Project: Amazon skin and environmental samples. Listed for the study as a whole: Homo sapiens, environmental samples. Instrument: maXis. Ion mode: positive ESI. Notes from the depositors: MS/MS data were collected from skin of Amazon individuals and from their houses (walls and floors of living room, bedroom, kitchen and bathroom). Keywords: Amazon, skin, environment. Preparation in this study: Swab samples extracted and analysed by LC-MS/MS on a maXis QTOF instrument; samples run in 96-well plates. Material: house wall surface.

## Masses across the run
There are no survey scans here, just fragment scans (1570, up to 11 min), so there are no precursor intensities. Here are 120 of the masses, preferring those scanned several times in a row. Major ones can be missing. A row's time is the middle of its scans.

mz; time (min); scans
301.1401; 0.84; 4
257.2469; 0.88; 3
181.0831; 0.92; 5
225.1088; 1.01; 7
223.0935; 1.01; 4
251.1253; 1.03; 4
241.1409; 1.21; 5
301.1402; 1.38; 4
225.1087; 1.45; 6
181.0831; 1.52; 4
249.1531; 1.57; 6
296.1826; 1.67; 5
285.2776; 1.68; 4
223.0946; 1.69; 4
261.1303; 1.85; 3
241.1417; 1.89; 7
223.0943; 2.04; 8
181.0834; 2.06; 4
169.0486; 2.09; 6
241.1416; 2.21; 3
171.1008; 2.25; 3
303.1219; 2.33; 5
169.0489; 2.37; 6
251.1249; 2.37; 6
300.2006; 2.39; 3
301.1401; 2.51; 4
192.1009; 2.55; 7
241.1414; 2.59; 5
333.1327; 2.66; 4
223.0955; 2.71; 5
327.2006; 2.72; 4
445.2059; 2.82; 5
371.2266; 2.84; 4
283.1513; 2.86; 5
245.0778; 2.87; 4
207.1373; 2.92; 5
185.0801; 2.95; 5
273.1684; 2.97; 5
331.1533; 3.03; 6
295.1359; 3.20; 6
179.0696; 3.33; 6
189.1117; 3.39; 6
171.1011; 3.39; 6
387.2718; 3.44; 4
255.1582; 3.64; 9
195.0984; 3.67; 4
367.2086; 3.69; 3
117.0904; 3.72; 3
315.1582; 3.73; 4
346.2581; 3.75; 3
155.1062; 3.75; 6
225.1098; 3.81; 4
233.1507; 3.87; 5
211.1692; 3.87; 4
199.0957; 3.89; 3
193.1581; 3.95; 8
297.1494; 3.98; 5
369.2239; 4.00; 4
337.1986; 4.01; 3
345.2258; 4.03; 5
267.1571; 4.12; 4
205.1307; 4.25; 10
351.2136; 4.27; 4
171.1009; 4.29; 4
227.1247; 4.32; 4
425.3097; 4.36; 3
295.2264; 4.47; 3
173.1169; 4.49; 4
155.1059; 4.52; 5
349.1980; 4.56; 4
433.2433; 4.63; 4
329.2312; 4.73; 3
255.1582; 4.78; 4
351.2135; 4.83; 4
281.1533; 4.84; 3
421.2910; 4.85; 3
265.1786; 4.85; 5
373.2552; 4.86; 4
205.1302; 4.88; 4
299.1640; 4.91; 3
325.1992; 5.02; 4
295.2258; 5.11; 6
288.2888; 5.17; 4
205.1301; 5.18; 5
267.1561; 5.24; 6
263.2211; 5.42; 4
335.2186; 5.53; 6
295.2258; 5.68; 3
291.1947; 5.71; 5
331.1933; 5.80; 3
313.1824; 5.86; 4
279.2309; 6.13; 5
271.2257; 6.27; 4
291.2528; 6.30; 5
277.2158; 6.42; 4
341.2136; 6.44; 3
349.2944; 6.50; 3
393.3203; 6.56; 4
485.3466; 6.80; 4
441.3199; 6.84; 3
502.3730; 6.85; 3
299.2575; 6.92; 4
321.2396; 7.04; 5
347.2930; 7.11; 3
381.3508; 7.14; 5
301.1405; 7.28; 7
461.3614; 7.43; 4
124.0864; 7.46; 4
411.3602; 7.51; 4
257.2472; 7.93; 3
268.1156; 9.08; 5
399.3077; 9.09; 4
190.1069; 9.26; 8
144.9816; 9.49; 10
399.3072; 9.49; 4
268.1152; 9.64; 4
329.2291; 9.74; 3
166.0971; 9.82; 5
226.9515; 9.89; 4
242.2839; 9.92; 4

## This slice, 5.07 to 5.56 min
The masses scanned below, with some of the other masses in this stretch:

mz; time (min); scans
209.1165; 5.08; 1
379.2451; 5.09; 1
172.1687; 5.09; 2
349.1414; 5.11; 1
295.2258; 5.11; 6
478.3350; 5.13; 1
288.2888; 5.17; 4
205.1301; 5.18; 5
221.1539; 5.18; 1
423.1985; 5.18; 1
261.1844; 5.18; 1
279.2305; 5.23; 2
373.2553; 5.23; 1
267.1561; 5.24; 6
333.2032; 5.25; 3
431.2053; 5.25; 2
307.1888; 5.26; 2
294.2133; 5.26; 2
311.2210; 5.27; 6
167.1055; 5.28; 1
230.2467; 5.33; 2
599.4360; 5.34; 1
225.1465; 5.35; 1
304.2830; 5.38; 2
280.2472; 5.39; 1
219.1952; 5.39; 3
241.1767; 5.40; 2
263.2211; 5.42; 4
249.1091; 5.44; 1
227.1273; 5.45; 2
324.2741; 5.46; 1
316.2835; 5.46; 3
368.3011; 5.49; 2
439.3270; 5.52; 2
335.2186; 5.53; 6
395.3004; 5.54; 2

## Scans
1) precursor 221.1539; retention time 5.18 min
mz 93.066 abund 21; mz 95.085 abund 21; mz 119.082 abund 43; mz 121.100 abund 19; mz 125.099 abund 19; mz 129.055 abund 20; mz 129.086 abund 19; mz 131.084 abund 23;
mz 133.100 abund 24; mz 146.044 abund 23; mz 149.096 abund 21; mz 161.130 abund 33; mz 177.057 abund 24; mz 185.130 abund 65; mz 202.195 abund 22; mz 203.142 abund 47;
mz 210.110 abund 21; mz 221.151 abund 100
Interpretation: Losses from the precursor: H2O to 203.142. Low-mass fragments fit 133.100 C10H13+. Formula: undetermined. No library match.

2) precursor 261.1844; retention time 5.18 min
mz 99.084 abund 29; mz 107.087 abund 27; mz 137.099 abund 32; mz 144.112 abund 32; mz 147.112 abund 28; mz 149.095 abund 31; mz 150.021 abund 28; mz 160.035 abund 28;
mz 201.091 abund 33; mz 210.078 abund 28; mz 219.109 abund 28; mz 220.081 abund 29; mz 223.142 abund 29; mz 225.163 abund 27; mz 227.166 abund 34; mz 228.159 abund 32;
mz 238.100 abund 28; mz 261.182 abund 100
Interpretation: Best ion formula, uncertain: C15H26NaO2+. This ion alone may not settle the call. Some main peaks are unassigned, so the spectrum may be mixed.

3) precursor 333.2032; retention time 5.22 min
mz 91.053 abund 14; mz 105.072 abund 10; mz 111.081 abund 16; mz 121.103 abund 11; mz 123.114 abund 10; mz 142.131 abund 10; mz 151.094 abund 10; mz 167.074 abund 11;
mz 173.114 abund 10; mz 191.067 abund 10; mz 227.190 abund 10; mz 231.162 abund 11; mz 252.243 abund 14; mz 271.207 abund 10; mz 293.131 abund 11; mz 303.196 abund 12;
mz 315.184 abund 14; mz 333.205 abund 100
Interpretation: Best ion formula, uncertain: C18H30NaO4+. This ion alone may not settle the call.

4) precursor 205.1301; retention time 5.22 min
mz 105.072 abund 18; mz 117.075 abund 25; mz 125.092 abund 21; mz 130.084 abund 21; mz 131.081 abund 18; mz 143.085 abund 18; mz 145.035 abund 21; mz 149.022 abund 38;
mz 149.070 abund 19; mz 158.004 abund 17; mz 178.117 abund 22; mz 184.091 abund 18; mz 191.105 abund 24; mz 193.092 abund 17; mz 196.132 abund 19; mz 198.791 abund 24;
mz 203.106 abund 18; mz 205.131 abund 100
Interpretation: Best ion formula, uncertain: C10H18N2NaO+. This ion alone may not settle the call. Some main peaks are unassigned, so the spectrum may be mixed.

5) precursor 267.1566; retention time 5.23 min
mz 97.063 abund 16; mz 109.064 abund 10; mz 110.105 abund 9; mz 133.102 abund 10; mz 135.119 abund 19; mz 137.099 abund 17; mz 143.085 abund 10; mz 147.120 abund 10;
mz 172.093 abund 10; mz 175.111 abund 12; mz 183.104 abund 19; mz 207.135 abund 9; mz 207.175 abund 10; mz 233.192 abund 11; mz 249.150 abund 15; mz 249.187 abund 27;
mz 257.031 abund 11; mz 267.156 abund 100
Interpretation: Losses from the precursor: C2H4O2 to 207.135. Formula: undetermined. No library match.

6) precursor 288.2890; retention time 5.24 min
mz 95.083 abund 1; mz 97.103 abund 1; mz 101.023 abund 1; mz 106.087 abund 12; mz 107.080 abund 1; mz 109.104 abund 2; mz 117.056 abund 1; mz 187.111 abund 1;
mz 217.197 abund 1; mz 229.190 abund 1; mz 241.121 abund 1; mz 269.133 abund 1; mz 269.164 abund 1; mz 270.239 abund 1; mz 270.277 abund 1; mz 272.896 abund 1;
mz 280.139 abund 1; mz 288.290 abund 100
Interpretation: Best ion formula, uncertain: C17H38NO2+.

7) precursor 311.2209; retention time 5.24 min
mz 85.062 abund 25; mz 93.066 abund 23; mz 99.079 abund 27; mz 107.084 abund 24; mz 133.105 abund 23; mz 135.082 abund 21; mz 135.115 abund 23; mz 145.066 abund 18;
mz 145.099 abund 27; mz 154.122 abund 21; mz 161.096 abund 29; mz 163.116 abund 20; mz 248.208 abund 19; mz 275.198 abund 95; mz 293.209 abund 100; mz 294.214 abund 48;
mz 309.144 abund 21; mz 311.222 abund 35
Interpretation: Composition C18H31O4+; not identified further. This scan alone may not settle the call. Some main peaks are unassigned, so the spectrum may be mixed.

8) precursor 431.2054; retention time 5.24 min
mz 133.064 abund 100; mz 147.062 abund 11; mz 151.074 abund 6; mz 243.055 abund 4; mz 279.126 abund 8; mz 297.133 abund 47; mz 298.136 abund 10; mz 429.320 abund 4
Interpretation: Best ion formula, uncertain: C24H31O7+. This scan alone may not settle the call.
Assigned peaks:
  297.133: C15H21O6+
  133.064: C9H9O+

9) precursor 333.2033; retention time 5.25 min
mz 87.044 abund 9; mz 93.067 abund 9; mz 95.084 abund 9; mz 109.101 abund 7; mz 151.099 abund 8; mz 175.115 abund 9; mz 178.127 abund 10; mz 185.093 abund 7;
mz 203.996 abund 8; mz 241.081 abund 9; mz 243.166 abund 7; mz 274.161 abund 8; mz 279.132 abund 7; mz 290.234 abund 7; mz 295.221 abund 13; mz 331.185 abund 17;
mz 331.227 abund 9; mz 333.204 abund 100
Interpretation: Composition C18H30NaO4+; not identified further. This ion alone may not settle the call.

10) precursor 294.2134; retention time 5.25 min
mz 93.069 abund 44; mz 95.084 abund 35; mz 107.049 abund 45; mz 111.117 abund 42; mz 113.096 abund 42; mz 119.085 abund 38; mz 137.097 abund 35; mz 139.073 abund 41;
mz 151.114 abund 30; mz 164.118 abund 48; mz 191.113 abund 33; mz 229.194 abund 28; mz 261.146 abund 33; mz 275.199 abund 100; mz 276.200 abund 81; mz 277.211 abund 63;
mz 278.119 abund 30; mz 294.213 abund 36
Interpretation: Low-mass fragments fit 111.117 C8H15+, 93.069 C7H9+. Formula: undetermined. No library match.

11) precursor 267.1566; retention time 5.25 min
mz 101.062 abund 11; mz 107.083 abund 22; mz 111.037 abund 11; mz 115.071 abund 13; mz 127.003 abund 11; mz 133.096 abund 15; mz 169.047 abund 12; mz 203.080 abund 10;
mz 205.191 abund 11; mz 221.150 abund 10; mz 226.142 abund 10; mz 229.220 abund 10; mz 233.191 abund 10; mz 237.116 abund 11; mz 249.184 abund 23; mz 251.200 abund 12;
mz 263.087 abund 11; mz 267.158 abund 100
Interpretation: Best ion formula, uncertain: C13H24NaO4+. The call may need more than this one scan. Some main peaks are unassigned, so the spectrum may be mixed.

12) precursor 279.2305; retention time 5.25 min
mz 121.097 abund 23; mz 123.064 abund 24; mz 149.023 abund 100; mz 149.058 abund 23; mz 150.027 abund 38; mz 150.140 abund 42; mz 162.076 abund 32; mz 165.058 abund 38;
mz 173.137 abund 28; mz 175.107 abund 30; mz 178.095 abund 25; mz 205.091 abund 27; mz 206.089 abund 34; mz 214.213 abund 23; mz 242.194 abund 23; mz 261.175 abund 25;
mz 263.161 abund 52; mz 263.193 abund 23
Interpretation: Best ion formula, uncertain: C18H31O2+. This scan alone may not settle the call. Some main peaks are unassigned, so the spectrum may be mixed.

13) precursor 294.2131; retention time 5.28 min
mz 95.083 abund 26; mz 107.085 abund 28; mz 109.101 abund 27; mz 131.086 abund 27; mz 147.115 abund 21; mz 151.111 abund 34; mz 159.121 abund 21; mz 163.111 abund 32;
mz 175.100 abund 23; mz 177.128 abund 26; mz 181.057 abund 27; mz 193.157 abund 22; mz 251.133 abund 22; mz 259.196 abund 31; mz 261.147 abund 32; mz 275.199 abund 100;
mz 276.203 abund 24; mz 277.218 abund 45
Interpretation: Low-mass fragments fit 109.101 C8H13+. Formula: undetermined. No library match.

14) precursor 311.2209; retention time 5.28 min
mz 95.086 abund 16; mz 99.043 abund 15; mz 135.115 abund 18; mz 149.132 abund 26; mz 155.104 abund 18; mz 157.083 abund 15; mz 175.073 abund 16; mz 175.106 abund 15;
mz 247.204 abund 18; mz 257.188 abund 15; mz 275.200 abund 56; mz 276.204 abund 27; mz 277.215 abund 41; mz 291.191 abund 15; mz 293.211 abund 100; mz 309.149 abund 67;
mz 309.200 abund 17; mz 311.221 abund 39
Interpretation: Best ion formula, uncertain: C18H31O4+.

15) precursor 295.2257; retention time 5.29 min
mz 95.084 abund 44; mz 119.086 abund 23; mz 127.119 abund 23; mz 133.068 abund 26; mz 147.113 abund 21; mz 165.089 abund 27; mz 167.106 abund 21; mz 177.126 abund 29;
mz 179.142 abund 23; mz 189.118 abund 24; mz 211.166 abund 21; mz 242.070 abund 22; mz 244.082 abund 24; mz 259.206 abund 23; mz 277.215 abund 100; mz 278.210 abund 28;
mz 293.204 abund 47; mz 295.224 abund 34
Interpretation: Best ion formula, uncertain: C18H31O3+. Some main peaks are unassigned, so the spectrum may be mixed.

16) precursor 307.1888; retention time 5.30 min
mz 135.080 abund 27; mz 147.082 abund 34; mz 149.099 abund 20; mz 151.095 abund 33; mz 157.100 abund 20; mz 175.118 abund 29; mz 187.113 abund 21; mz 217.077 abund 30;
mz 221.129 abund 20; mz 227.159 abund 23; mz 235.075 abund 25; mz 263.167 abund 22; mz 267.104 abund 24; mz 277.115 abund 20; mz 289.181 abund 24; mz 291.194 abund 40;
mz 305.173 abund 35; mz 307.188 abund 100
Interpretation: Best ion formula, uncertain: C16H28NaO4+.

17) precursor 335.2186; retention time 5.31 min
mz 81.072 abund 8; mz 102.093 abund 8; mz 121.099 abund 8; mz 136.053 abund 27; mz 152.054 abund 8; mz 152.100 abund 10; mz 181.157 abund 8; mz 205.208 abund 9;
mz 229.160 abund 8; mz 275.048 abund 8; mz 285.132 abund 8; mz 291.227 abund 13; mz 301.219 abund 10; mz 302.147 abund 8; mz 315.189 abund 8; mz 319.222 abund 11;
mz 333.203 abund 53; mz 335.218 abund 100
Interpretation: Best ion formula, uncertain: C18H32NaO4+. This scan alone may not settle the call.

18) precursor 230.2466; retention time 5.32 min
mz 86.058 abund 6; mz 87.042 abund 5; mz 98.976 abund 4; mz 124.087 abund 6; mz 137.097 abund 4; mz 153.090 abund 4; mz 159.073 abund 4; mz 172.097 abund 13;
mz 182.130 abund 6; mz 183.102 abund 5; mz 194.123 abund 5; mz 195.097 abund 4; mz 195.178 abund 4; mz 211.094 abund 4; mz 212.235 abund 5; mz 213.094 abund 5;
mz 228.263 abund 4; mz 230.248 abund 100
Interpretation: Best ion formula, uncertain: C14H32NO+. This scan alone may not settle the call.

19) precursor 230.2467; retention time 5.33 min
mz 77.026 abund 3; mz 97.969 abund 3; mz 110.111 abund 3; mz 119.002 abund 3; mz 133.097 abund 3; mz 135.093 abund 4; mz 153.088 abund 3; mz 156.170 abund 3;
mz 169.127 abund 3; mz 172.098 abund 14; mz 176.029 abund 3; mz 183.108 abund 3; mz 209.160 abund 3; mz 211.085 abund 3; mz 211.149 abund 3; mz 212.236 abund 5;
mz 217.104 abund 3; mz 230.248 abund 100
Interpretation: Best ion formula, uncertain: C14H32NO+. This scan alone may not settle the call.

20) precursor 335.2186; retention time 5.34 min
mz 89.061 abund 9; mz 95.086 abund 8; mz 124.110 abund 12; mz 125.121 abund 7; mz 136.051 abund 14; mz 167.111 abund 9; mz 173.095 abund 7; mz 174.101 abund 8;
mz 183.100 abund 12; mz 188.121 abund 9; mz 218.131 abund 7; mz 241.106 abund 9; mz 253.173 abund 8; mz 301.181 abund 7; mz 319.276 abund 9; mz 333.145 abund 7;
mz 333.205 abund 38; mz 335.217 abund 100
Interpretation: Best ion formula, uncertain: C18H32NaO4+. This scan alone may not settle the call.

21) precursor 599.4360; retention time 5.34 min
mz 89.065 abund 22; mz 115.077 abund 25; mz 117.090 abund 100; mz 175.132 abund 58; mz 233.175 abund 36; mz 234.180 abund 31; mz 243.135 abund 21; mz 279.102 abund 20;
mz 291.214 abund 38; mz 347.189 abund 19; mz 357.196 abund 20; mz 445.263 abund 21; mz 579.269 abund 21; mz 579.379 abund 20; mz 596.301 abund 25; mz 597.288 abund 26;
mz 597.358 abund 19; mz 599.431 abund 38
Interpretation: Best ion formula, uncertain: C30H63O11+. Some main peaks are unassigned, so the spectrum may be mixed.

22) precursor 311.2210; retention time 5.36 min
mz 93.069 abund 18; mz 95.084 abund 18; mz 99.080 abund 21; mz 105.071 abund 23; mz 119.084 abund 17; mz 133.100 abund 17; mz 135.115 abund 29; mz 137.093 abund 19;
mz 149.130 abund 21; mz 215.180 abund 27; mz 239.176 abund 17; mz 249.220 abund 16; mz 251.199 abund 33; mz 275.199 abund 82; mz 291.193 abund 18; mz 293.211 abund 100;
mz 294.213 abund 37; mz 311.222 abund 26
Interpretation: Best ion formula, uncertain: C18H31O4+.

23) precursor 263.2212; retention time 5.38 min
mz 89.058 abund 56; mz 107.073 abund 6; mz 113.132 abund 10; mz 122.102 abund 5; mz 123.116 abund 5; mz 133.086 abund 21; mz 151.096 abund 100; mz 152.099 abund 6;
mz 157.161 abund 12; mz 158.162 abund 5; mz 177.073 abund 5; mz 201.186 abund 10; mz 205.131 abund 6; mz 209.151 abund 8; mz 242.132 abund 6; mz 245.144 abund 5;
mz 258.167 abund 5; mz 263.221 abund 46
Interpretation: C14H31O4+; most likely C14H30O4 as [M+H]+. No structure assigned. This scan alone may not settle the call.
Assigned peaks:
  263.221: C14H31O4+ (precursor)
  201.186: C12H25O2+ (loss of C2H6O2)
  151.096: C6H15O4+
  123.116: C9H15+
  113.132: C8H17+
Possible structures for C14H30O4 [M+H]+ (probability):
  2-[2-(2-octoxyethoxy)ethoxy]ethanol, CCCCCCCCOCCOCCOCCO: 0.33
  2-[2-[2-(2-ethylhexoxy)ethoxy]ethoxy]ethanol, CCCCC(CC)COCCOCCOCCO: 0.03
  not listed: 0.64

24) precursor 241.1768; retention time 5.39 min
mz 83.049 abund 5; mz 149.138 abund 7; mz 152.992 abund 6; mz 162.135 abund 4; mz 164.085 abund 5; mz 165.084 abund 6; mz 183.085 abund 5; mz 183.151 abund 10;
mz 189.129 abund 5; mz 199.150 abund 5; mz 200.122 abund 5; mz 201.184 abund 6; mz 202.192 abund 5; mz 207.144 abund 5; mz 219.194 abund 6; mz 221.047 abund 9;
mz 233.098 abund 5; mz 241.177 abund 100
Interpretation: Best ion formula, uncertain: C12H26NaO3+. This scan alone may not settle the call.

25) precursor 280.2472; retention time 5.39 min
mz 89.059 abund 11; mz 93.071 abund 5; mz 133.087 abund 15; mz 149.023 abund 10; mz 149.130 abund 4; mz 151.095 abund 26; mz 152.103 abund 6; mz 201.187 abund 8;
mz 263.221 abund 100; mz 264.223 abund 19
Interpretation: Comes out with scan 23, and the two masses fit one molecule, C14H30O4, as [M+H]+ there and [M+NH4]+ here. That would make the ion C14H34NO4+.
Assigned peaks:
  263.221: C14H31O4+ (loss of NH3)
  151.095: C6H15O4+
  93.071: C7H9+
Possible structures for C14H30O4 [M+NH4]+ (probability):
  2-[2-(2-octoxyethoxy)ethoxy]ethanol, CCCCCCCCOCCOCCOCCO: 0.18
  2-[2-[2-(6-methylheptoxy)ethoxy]ethoxy]ethanol, CC(C)CCCCCOCCOCCOCCO: 0.05
  2-[2-[2-(5-methylheptoxy)ethoxy]ethoxy]ethanol, CCC(C)CCCCOCCOCCOCCO: 0.04
  not listed: 0.73

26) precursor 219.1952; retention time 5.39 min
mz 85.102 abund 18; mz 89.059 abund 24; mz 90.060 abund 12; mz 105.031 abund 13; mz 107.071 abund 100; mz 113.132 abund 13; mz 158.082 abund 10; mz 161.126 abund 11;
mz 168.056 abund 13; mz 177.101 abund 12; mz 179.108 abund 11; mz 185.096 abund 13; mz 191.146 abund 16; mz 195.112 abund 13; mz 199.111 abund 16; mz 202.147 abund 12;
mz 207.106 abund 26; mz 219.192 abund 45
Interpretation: C12H27O3+; most likely C12H26O3 as [M+H]+. No structure assigned.

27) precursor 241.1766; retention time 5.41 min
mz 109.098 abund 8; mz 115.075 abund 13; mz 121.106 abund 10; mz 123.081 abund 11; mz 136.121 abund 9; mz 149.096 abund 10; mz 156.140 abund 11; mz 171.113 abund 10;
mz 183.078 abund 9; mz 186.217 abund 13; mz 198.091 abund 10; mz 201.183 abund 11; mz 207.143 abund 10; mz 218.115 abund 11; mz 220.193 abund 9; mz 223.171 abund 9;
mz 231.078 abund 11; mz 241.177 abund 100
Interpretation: Appears at about the same time as scan 26, and the two masses fit one molecule, C12H26O3, as [M+H]+ there and [M+Na]+ here. The ion is then C12H26NaO3+.

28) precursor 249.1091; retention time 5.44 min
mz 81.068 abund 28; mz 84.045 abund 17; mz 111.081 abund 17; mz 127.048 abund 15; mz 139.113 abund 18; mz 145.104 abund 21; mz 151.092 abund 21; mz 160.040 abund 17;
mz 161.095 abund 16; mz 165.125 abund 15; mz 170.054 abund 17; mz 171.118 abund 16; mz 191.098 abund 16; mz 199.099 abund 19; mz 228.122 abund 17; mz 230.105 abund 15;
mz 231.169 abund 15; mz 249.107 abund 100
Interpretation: Low-mass fragments fit 139.113 C9H15O+, 111.081 C7H11O+, 84.045 C4H6NO+. Formula: undetermined. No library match.

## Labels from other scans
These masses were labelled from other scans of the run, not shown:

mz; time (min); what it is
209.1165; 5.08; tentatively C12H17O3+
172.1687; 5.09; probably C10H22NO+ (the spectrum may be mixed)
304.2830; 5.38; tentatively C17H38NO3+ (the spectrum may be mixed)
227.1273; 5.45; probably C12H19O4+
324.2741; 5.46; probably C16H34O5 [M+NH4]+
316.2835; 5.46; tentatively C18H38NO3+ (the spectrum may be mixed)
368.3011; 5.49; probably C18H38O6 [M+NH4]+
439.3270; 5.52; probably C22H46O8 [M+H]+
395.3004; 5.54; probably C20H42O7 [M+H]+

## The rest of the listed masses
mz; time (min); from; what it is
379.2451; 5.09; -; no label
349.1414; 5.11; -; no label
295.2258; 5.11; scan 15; tentatively C18H31O3+ (the spectrum may be mixed)
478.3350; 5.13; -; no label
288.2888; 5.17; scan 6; tentatively C17H38NO2+
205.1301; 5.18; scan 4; tentatively C10H18N2NaO+ (the spectrum may be mixed)
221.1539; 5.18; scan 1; no label
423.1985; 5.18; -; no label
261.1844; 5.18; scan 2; tentatively C15H26NaO2+ (the spectrum may be mixed)
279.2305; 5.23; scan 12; tentatively C18H31O2+ (the spectrum may be mixed)
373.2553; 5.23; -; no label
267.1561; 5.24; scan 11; tentatively C13H24NaO4+ (the spectrum may be mixed)
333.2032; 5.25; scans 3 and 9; tentatively C18H30NaO4+
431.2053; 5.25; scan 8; tentatively C24H31O7+
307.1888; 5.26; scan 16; tentatively C16H28NaO4+
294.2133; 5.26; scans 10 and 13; no label
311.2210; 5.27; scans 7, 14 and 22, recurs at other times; probably C18H31O4+ (the spectrum may be mixed) (perhaps background, or a peak's tail)
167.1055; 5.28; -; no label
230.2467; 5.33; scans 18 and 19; tentatively C14H32NO+
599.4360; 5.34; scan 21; tentatively C30H63O11+ (the spectrum may be mixed)
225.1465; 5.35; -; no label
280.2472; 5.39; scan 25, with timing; probably [M+NH4]+ of the molecule that gives 263.2211 (C14H30O4)
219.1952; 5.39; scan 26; probably C12H26O3 [M+H]+
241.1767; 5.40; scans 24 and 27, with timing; probably [M+Na]+ of the molecule that gives 219.1952 (C12H26O3)
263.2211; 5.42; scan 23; probably C14H30O4 [M+H]+
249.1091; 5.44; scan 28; no label
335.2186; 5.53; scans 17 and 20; tentatively C18H32NaO4+

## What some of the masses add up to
- At 5.39 min, 2 masses probably come from one molecule, C12H26O3: 219.1952 [M+H]+ and 241.1767 [M+Na]+.
- At 5.42 min, 2 masses probably come from one molecule, C14H30O4: 263.2211 [M+H]+ and 280.2472 [M+NH4]+.